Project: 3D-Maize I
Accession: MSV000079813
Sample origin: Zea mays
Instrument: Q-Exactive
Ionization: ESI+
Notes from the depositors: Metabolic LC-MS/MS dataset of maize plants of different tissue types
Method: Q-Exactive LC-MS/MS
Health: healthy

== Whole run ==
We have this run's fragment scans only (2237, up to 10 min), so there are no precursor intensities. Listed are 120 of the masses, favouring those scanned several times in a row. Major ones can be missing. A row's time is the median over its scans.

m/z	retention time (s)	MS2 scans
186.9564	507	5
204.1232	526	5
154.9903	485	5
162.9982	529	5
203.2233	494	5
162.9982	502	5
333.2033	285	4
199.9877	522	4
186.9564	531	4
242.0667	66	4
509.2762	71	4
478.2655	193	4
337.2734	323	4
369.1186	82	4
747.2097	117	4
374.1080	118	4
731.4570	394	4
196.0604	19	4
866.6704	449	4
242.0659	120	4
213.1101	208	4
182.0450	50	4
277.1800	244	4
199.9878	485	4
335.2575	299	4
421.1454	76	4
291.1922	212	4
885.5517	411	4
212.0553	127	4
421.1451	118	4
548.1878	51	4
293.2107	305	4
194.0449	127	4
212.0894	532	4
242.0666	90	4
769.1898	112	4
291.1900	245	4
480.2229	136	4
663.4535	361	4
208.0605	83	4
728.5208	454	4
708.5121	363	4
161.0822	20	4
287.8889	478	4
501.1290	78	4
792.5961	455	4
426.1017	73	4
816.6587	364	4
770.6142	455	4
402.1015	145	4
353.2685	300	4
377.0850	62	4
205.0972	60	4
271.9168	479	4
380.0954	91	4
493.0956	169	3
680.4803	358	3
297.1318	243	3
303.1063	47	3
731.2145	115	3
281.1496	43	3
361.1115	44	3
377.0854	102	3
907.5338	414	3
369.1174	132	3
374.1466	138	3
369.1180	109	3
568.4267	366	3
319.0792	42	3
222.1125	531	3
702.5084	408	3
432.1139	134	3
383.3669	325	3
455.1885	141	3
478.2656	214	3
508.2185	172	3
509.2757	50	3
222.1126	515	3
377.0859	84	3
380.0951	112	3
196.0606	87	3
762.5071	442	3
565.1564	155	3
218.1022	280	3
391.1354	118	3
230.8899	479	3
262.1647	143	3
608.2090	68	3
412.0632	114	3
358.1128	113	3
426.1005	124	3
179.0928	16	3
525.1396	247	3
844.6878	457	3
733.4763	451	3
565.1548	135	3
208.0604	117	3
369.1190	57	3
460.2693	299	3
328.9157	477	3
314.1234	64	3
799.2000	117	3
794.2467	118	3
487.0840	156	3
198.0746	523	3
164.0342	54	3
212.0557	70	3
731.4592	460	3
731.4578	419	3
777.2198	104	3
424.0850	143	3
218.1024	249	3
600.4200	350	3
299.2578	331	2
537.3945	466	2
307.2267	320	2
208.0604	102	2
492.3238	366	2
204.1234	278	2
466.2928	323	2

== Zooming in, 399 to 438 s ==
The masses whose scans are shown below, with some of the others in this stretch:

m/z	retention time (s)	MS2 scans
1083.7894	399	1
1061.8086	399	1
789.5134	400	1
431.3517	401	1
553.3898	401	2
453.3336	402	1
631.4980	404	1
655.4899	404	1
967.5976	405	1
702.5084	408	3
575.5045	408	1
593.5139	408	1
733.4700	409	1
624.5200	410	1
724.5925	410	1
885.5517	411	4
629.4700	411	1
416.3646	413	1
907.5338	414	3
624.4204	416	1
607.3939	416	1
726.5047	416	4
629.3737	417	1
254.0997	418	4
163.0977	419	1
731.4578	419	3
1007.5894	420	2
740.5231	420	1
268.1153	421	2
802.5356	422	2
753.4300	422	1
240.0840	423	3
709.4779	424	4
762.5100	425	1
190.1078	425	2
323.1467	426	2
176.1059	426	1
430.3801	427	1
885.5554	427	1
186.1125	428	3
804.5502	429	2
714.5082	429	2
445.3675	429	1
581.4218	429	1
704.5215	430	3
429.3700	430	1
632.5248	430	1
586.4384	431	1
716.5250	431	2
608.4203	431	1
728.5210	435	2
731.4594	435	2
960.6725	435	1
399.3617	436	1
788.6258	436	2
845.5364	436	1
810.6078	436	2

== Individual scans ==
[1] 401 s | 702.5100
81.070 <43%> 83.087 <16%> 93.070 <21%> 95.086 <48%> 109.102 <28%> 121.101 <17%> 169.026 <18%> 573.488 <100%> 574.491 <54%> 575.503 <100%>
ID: Ion formula probably C38H73NO8P+. (p = 0.68).
Candidates for C38H69O8P [M+NH4]+, with the chance of each:
- CCC=CCC=CCC=CCCCCCCCC(=O)OC(COC(=O)CCCCCCCCCCCCCCC)COP(=O)(O)OC: 0.13
- not listed: 0.87
Peak formulas, by exact mass:
- 81.070: C6H9+
- 93.070: C7H9+
- 95.086: C7H11+
- 109.102: C8H13+
- 121.101: C9H13+
- 169.026: C4H10O5P+
- 573.488: C37H65O4+
- 575.503: C37H67O4+

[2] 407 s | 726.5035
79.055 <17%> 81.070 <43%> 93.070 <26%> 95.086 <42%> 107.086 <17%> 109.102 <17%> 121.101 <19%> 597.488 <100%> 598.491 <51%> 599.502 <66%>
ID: Composition C40H73NO8P+; not identified further. (p = 0.98).
Peak formulas, by exact mass:
- 79.055: C6H7+
- 81.070: C6H9+
- 93.070: C7H9+
- 95.086: C7H11+
- 107.086: C8H11+
- 109.102: C8H13+
- 121.101: C9H13+
- 599.502: C39H67O4+

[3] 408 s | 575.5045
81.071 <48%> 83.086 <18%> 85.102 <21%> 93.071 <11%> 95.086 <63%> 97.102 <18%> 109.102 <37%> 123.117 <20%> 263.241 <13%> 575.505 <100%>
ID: Tentative formulas, best first: C37H67O4+, score 0.79. The first would be C37H66O4 as [M+H]+. Assuming C37H67O4+: assigned ions: 123.117 C9H15+, 109.102 C8H13+, 97.102 C7H13+, 95.086 C7H11+, 85.102 C6H13+, 83.086 C6H11+, 81.071 C6H9+.

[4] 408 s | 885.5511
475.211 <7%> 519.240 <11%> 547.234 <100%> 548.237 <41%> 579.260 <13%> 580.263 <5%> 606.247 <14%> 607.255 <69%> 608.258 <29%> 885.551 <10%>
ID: C55H73N4O6+; most likely C55H72N4O6 as [M+H]+. No structure assigned. (p = 0.88).
Peak formulas, by exact mass:
- 519.240: C32H31N4O3+
- 547.234: C33H31N4O4+
- 579.260: C34H35N4O5+
- 606.247: C35H34N4O6+•
- 607.255: C35H35N4O6+
- 885.551: C55H73N4O6+ (precursor)

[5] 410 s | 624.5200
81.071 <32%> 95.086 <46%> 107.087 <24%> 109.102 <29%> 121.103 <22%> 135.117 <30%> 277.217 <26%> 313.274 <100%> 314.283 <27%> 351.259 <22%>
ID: C37H70NO6+; most likely C37H66O6 as [M+NH4]+. No structure assigned. (p = 0.93). Likely class: Glycerolipids. This scan alone may not settle the call.
Peak formulas, by exact mass:
- 81.071: C6H9+
- 95.086: C7H11+
- 109.102: C8H13+
- 135.117: C10H15+
- 277.217: C18H29O2+
- 313.274: C19H37O3+

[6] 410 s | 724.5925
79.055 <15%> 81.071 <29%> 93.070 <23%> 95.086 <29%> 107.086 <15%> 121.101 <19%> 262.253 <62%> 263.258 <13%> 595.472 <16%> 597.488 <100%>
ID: Ion formula probably C43H82NO5S+. (p = 0.76).
Peak formulas, by exact mass:
- 79.055: C6H7+
- 93.070: C7H9+
- 95.086: C7H11+
- 107.086: C8H11+
- 121.101: C9H13+
- 262.253: C18H32N+

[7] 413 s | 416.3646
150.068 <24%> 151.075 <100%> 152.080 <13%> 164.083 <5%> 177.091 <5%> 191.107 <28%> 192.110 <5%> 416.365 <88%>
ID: Tentative formulas, best first: C24H51NO2P+, score 0.10.

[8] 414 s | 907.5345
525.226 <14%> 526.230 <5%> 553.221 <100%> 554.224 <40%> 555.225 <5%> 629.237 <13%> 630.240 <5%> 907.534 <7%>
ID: Comes out with scan 4, and together they fit one molecule, C55H72N4O6, as [M+H]+ there and [M+Na]+ here. So this ion is probably C55H72N4NaO6+.
Candidates for C55H72N4O6 [M+Na]+, with the chance of each:
- Pheophytin-b, C=Cc1c(C)c2cc3nc(c4c5[nH]c(cc6nc(cc1[nH]2)C(C=O)=C6CC)c(C)c5C(=O)C4C(=O)OC)C(CCC(=O)OCC=C(C)CCCC(C)CCCC(C)CCCC(C)C)C3C: 0.13
- not listed: 0.87
Peak formulas, by exact mass:
- 553.221: C33H30N4NaO3+
- 629.237: C35H34N4NaO6+
- 907.534: C55H72N4NaO6+ (precursor)

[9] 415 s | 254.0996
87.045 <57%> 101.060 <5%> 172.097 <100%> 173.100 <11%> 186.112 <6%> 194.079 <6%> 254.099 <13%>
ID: [M+Na]+ of C10H17NO5; best candidate, uncertain: 2-[acetyl(2-acetyloxyethyl)amino]ethyl acetate, CC(=O)OCCN(CCOC(C)=O)C(C)=O. (p = 0.65).
Candidates for C10H17NO5 [M+Na]+, with the chance of each:
- 2-[acetyl(2-acetyloxyethyl)amino]ethyl acetate, CC(=O)OCCN(CCOC(C)=O)C(C)=O: 0.65
- not listed: 0.35
Peak formulas, by exact mass:
- 87.045: C4H7O2+
- 101.060: C5H9O2+
- 172.097: C8H14NO3+ (C2H3NaO2 lost)
- 186.112: C9H16NO3+ (CHNaO2 lost)
- 194.079: C8H13NNaO3+ (C2H4O2 lost)
- 254.099: C10H17NNaO5+ (precursor)

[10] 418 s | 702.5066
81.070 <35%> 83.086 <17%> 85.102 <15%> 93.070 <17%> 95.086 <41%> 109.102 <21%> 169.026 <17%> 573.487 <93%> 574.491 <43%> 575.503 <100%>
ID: Ion formula probably C38H73NO8P+. (p = 0.68).
Candidates for C38H69O8P [M+NH4]+, with the chance of each:
- CCC=CCC=CCC=CCCCCCCCC(=O)OC(COC(=O)CCCCCCCCCCCCCCC)COP(=O)(O)OC: 0.13
- not listed: 0.87
Peak formulas, by exact mass:
- 81.070: C6H9+
- 83.086: C6H11+
- 85.102: C6H13+
- 93.070: C7H9+
- 95.086: C7H11+
- 109.102: C8H13+
- 169.026: C4H10O5P+
- 573.487: C37H65O4+
- 575.503: C37H67O4+

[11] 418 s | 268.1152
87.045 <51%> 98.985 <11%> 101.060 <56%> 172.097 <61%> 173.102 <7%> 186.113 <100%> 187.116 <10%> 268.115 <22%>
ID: C11H19NNaO5+; most likely C11H19NO5 as [M+Na]+. No structure assigned. This ion alone may not settle the call. (p = 0.80).
Peak formulas, by exact mass:
- 87.045: C4H7O2+
- 101.060: C5H9O2+
- 172.097: C8H14NO3+ (C3H5NaO2 lost)
- 186.113: C9H16NO3+ (C2H3NaO2 lost)
- 268.115: C11H19NNaO5+ (precursor)

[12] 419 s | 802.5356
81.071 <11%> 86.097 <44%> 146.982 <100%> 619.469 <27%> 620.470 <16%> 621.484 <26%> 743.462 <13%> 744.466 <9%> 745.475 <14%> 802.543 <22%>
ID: Lipid PC 36:5 (C44H78NO8P, [M+Na]+); chains and positions are not fixed. This ion alone may not settle the call. (p = 0.93).
Peak formulas, by exact mass:
- 81.071: C6H9+
- 86.097: C5H12N+
- 146.982: C2H5NaO4P+
- 743.462: C41H69NaO8P+ (C3H9N lost)
- 802.543: C44H78NNaO8P+ (precursor)

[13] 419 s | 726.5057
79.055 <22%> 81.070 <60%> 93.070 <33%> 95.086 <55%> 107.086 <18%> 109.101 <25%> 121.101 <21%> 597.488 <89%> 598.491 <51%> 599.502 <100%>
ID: Ion formula probably C38H74NNaO8P+. This ion alone may not settle the call. (p = 0.89).
Peak formulas, by exact mass:
- 79.055: C6H7+
- 81.070: C6H9+
- 93.070: C7H9+
- 95.086: C7H11+
- 107.086: C8H11+
- 109.101: C8H13+
- 121.101: C9H13+
- 599.502: C37H68NaO4+

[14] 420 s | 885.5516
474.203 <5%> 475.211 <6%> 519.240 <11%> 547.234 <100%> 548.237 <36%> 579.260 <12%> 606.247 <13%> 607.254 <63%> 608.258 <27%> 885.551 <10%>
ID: C55H73N4O6+; most likely C55H72N4O6 as [M+H]+. No structure assigned. (p = 0.88).
Peak formulas, by exact mass:
- 474.203: C27H28N3O5+
- 519.240: C32H31N4O3+
- 547.234: C33H31N4O4+
- 579.260: C34H35N4O5+
- 606.247: C35H34N4O6+•
- 607.254: C35H35N4O6+
- 885.551: C55H73N4O6+ (precursor)

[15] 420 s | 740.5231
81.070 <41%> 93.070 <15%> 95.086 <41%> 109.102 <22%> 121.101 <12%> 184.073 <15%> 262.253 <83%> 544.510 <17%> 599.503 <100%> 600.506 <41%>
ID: Composition C41H75NO8P+; not identified further. (p = 0.90). Likely class: Glycerophospholipids. This scan alone may not settle the call.
Peak formulas, by exact mass:
- 81.070: C6H9+
- 93.070: C7H9+
- 95.086: C7H11+
- 109.102: C8H13+
- 121.101: C9H13+
- 184.073: C5H15NO4P+
- 262.253: C18H32N+
- 544.510: C36H66NO2+
- 599.503: C39H67O4+

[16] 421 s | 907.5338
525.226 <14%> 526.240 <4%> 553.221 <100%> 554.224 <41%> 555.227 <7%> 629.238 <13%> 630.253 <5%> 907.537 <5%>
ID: This mass peaks at the same time as that of scan 4, and the two masses fit one molecule, C55H72N4O6, as [M+H]+ there and [M+Na]+ here. So this ion is probably C55H72N4NaO6+.
Candidates for C55H72N4O6 [M+Na]+, with the chance of each:
- Pheophytin-b, C=Cc1c(C)c2cc3nc(c4c5[nH]c(cc6nc(cc1[nH]2)C(C=O)=C6CC)c(C)c5C(=O)C4C(=O)OC)C(CCC(=O)OCC=C(C)CCCC(C)CCCC(C)CCCC(C)C)C3C: 0.13
- not listed: 0.87
Peak formulas, by exact mass:
- 526.240: C36H32NO3+
- 553.221: C33H30N4NaO3+
- 629.238: C35H34N4NaO6+
- 907.537: C55H72N4NaO6+ (precursor)

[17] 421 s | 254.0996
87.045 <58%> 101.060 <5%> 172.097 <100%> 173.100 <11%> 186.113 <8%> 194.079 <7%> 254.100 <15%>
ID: [M+Na]+ of C10H17NO5; best candidate, uncertain: 2-[acetyl(2-acetyloxyethyl)amino]ethyl acetate, CC(=O)OCCN(CCOC(C)=O)C(C)=O. (p = 0.65). Likely class: Carboxylic acids and derivatives.
Candidates for C10H17NO5 [M+Na]+, with the chance of each:
- 2-[acetyl(2-acetyloxyethyl)amino]ethyl acetate, CC(=O)OCCN(CCOC(C)=O)C(C)=O: 0.65
- not listed: 0.35
Peak formulas, by exact mass:
- 87.045: C4H7O2+
- 101.060: C5H9O2+
- 172.097: C8H14NO3+ (C2H3NaO2 lost)
- 186.113: C9H16NO3+ (CHNaO2 lost)
- 194.079: C8H13NNaO3+ (C2H4O2 lost)
- 254.100: C10H17NNaO5+ (precursor)

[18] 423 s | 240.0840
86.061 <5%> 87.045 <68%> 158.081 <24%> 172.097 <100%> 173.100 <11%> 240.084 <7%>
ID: C9H15NNaO5+; most likely C9H15NO5 as [M+Na]+. No structure assigned. This ion alone may not settle the call. (p = 0.91).
Peak formulas, by exact mass:
- 86.061: C4H8NO+
- 87.045: C4H7O2+
- 158.081: C7H12NO3+ (C2H3NaO2 lost)
- 172.097: C8H14NO3+ (CHNaO2 lost)
- 240.084: C9H15NNaO5+ (precursor)

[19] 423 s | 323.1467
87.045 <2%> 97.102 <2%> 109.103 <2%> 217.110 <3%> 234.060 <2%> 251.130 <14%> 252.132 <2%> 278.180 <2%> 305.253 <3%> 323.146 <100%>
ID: Ion formula probably C15H24NaO6+. This scan alone may not settle the call.

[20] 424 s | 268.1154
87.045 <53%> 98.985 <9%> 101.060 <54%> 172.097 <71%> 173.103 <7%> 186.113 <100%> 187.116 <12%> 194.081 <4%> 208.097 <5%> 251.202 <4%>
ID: C11H19NNaO5+; most likely C11H19NO5 as [M+Na]+. No structure assigned. This ion alone may not settle the call. (p = 0.83).
Peak formulas, by exact mass:
- 87.045: C4H7O2+
- 101.060: C5H9O2+
- 172.097: C8H14NO3+ (C3H5NaO2 lost)
- 186.113: C9H16NO3+ (C2H3NaO2 lost)
- 194.081: C10H12NO3+
- 208.097: C11H14NO3+

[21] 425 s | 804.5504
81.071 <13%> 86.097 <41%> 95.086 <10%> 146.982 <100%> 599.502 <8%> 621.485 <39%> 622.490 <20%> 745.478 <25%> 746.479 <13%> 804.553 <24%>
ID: A weak lead: PC 36:4, C44H80NO8P, [M+Na]+. (p = 0.59).
Peak formulas, by exact mass:
- 81.071: C6H9+
- 86.097: C5H12N+
- 95.086: C7H11+
- 146.982: C2H5NaO4P+
- 745.478: C41H71NaO8P+ (C3H9N lost)
- 746.479: C40H70NNaO8P+ (C4H10 lost)
- 804.553: C44H80NNaO8P+ (precursor)

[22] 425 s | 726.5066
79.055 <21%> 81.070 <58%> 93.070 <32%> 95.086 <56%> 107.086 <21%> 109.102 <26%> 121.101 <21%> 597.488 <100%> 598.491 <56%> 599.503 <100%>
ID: Composition C38H74NNaO8P+; not identified further. This ion alone may not settle the call. (p = 0.90).
Peak formulas, by exact mass:
- 79.055: C6H7+
- 81.070: C6H9+
- 93.070: C7H9+
- 95.086: C7H11+
- 107.086: C8H11+
- 109.102: C8H13+
- 121.101: C9H13+
- 599.503: C37H68NaO4+

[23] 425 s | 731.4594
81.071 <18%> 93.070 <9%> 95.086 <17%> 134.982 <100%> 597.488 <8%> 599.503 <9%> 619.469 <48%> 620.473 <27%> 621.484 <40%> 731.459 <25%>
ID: C40H69NaO8P+; most likely C40H69O8P as [M+Na]+. No structure assigned. This scan alone may not settle the call. (p = 0.81).
Peak formulas, by exact mass:
- 81.071: C6H9+
- 93.070: C7H9+
- 95.086: C7H11+
- 134.982: CH5NaO4P+
- 621.484: C39H66NaO4+
- 731.459: C40H69NaO8P+ (precursor)

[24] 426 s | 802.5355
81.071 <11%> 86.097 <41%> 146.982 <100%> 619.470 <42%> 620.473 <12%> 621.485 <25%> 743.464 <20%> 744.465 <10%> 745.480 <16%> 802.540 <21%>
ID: Likely the lipid PC 36:5 (C44H78NO8P, [M+Na]+). This ion alone may not settle the call. (p = 0.90).
Peak formulas, by exact mass:
- 81.071: C6H9+
- 86.097: C5H12N+
- 146.982: C2H5NaO4P+
- 743.464: C41H69NaO8P+ (C3H9N lost)
- 745.480: C41H71NaO8P+ (C3H7N lost)
- 802.540: C44H78NNaO8P+ (precursor)

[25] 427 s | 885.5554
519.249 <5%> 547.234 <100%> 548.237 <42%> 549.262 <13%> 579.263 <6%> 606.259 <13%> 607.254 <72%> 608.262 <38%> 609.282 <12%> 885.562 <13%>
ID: C55H73N4O6+; most likely C55H72N4O6 as [M+H]+. No structure assigned. (p = 0.86).
Peak formulas, by exact mass:
- 519.249: C30H35N2O6+
- 547.234: C33H31N4O4+
- 549.262: C34H35N3O4+•
- 579.263: C34H35N4O5+
- 606.259: C36H36N3O6+
- 607.254: C35H35N4O6+
- 608.262: C35H36N4O6+•
- 609.282: C36H39N3O6+•
- 885.562: C55H73N4O6+ (precursor)

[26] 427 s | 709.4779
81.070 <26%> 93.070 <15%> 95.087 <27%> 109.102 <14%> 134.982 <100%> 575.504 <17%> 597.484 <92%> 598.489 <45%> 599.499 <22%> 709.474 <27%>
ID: C38H71NaO8P+; most likely C38H71O8P as [M+Na]+. No structure assigned. (p = 0.94).
Peak formulas, by exact mass:
- 81.070: C6H9+
- 93.070: C7H9+
- 109.102: C8H13+
- 134.982: CH5NaO4P+
- 709.474: C38H71NaO8P+ (precursor)

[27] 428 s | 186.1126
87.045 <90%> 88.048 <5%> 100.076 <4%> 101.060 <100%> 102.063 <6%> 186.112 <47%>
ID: Composition C9H16NO3+; not identified further. (p = 0.99).
Peak formulas, by exact mass:
- 87.045: C4H7O2+ (C5H9NO lost)
- 100.076: C5H10NO+ (C4H6O2 lost)
- 101.060: C5H9O2+ (C4H7NO lost)
- 186.112: C9H16NO3+ (precursor)

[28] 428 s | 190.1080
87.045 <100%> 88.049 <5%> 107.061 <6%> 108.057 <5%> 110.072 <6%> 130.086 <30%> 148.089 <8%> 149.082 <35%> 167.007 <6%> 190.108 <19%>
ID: Composition C8H16NO4+; not identified further. (p = 0.91).
Peak formulas, by exact mass:
- 87.045: C4H7O2+
- 130.086: C6H12NO2+ (C2H4O2 lost)
- 190.108: C8H16NO4+ (precursor)

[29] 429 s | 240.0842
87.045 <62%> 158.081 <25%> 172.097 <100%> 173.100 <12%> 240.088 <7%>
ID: C9H15NNaO5+; most likely C9H15NO5 as [M+Na]+. No structure assigned. (p = 0.92). Likely class: Carboxylic acids and derivatives. This ion alone may not settle the call.
Peak formulas, by exact mass:
- 87.045: C4H7O2+
- 158.081: C7H12NO3+ (C2H3NaO2 lost)
- 172.097: C8H14NO3+ (CHNaO2 lost)

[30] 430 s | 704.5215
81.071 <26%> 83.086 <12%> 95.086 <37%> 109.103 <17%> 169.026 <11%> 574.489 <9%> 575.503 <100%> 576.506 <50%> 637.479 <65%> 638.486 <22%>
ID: C38H75NO8P+; most likely C38H71O8P as [M+NH4]+. No structure assigned. (p = 0.91). Likely class: Glycerophospholipids.
Peak formulas, by exact mass:
- 81.071: C6H9+
- 83.086: C6H11+
- 95.086: C7H11+
- 169.026: C4H10O5P+
- 575.503: C37H67O4+
- 637.479: C34H70O8P+ (C4H5N lost)

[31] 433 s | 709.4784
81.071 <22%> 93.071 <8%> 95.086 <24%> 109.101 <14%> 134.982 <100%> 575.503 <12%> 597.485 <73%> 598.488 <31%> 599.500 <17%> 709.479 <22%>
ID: C38H71NaO8P+; most likely C38H71O8P as [M+Na]+. No structure assigned. (p = 0.95).
Peak formulas, by exact mass:
- 81.071: C6H9+
- 95.086: C7H11+
- 109.101: C8H13+
- 134.982: CH5NaO4P+
- 599.500: C37H68NaO4+
- 709.479: C38H71NaO8P+ (precursor)

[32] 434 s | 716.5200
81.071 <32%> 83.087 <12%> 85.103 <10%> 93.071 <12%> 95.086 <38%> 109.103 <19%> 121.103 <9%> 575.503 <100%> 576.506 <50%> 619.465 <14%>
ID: Fragments are those of a phosphatidylethanolamine. Mass fits PE 34:2, C39H74NO8P, as [M+H]+. Sum composition; the individual chains are not resolved.
Peak formulas, by exact mass:
- 81.071: C6H9+
- 95.086: C7H11+
- 575.503: C37H67O4+

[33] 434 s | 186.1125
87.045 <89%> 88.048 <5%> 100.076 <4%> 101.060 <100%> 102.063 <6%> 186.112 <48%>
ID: Composition C9H16NO3+; not identified further. (p = 0.99).
Peak formulas, by exact mass:
- 87.045: C4H7O2+ (C5H9NO lost)
- 100.076: C5H10NO+ (C4H6O2 lost)
- 101.060: C5H9O2+ (C4H7NO lost)
- 186.112: C9H16NO3+ (precursor)

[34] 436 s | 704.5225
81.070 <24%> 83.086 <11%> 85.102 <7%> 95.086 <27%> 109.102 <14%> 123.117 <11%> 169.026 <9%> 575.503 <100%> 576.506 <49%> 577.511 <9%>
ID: Composition C38H75NO8P+; not identified further. (p = 0.97). Likely class: Glycerophospholipids.
Peak formulas, by exact mass:
- 81.070: C6H9+
- 83.086: C6H11+
- 85.102: C6H13+
- 95.086: C7H11+
- 109.102: C8H13+
- 123.117: C9H15+
- 169.026: C4H10O5P+
- 575.503: C37H67O4+

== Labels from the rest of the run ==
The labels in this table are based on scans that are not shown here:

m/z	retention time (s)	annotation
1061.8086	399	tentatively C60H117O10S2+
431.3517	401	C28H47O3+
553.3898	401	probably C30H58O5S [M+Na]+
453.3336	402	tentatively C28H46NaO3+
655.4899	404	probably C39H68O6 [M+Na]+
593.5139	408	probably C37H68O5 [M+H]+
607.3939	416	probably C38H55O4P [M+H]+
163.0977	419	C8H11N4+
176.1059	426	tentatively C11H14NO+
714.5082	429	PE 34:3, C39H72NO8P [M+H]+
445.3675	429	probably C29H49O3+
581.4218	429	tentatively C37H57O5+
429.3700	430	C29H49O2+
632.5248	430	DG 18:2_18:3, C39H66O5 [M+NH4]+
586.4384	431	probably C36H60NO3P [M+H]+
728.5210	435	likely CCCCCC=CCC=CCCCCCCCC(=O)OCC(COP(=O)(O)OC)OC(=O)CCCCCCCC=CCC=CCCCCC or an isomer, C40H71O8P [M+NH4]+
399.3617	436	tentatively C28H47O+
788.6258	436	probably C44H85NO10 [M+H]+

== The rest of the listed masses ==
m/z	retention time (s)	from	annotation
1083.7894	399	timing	probably [2M+Na]+ of the molecule that gives 553.3898 (C30H58O5S)
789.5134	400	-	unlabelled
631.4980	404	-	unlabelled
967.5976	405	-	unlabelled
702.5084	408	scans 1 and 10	tentatively C38H73NO8P+
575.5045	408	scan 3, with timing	probably [M+H-H2O]+ of the molecule that gives 593.5139 (C37H68O5)
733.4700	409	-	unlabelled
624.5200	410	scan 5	probably C37H66O6 [M+NH4]+
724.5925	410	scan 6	tentatively C43H82NO5S+
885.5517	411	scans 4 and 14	probably C55H72N4O6 [M+H]+
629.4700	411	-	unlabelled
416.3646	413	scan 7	unlabelled
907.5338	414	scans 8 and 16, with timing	probably [M+Na]+ of the molecule that gives 885.5517 (C55H72N4O6)
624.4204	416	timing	probably [M+NH4]+ of the molecule that gives 607.3939 (C38H55O4P)
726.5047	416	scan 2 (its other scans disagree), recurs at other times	C40H73NO8P+ (perhaps background, or a peak's tail)
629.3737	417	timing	probably [M+Na]+ of the molecule that gives 607.3939 (C38H55O4P)
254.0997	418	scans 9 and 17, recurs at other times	tentatively 2-[acetyl(2-acetyloxyethyl)amino]ethyl acetate, C10H17NO5 [M+Na]+, usually a lab contaminant (perhaps background, or a peak's tail)
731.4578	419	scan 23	probably C40H69O8P [M+Na]+
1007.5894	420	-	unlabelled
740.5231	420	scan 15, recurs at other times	probably C41H75NO8P+ (perhaps background, or a peak's tail)
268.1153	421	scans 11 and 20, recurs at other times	probably C11H19NO5 [M+Na]+ (perhaps background, or a peak's tail)
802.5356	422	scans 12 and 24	likely PC 36:5, C44H78NO8P [M+Na]+
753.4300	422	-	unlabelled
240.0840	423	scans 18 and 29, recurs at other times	probably C9H15NO5 [M+Na]+ (perhaps background, or a peak's tail)
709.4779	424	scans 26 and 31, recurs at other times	probably C38H71O8P [M+Na]+ (perhaps background, or a peak's tail)
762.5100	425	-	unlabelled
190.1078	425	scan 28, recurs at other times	C8H16NO4+ (perhaps background, or a peak's tail)
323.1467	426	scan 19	tentatively C15H24NaO6+
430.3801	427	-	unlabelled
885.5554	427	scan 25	probably C55H72N4O6 [M+H]+
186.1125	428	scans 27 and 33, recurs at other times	C9H16NO3+ (perhaps background, or a peak's tail)
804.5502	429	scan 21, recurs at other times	tentatively PC 36:4, C44H80NO8P [M+Na]+ (perhaps background, or a peak's tail)
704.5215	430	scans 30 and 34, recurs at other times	probably C38H71O8P [M+NH4]+ (perhaps background, or a peak's tail)
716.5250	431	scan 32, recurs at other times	PE 34:2, C39H74NO8P [M+H]+ (perhaps background, or a peak's tail)
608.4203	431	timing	probably [M+Na]+ of the molecule that gives 586.4384 (C36H60NO3P)
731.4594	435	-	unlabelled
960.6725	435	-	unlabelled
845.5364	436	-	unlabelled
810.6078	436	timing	probably [M+Na]+ of the molecule that gives 788.6258 (C44H85NO10)

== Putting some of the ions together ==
- At 401 s, 2 masses probably come from one molecule, C30H58O5S: 553.3898 [M+Na]+ and 1083.7894 [2M+Na]+.
- At 408 s, 2 masses probably come from one molecule, C37H68O5: 593.5139 [M+H]+ and 575.5045 [M+H-H2O]+.
- At 411 s, 2 masses probably come from one molecule, C55H72N4O6: 885.5517 [M+H]+ and 907.5338 [M+Na]+.
- At 416 s, 3 masses probably come from one molecule, C38H55O4P: 607.3939 [M+H]+, 629.3737 [M+Na]+ and 624.4204 [M+NH4]+.
- At 431 s, 2 masses probably come from one molecule, C36H60NO3P: 586.4384 [M+H]+ and 608.4203 [M+Na]+.
- At 436 s, 2 masses probably come from one molecule, C44H85NO10: 788.6258 [M+H]+ and 810.6078 [M+Na]+.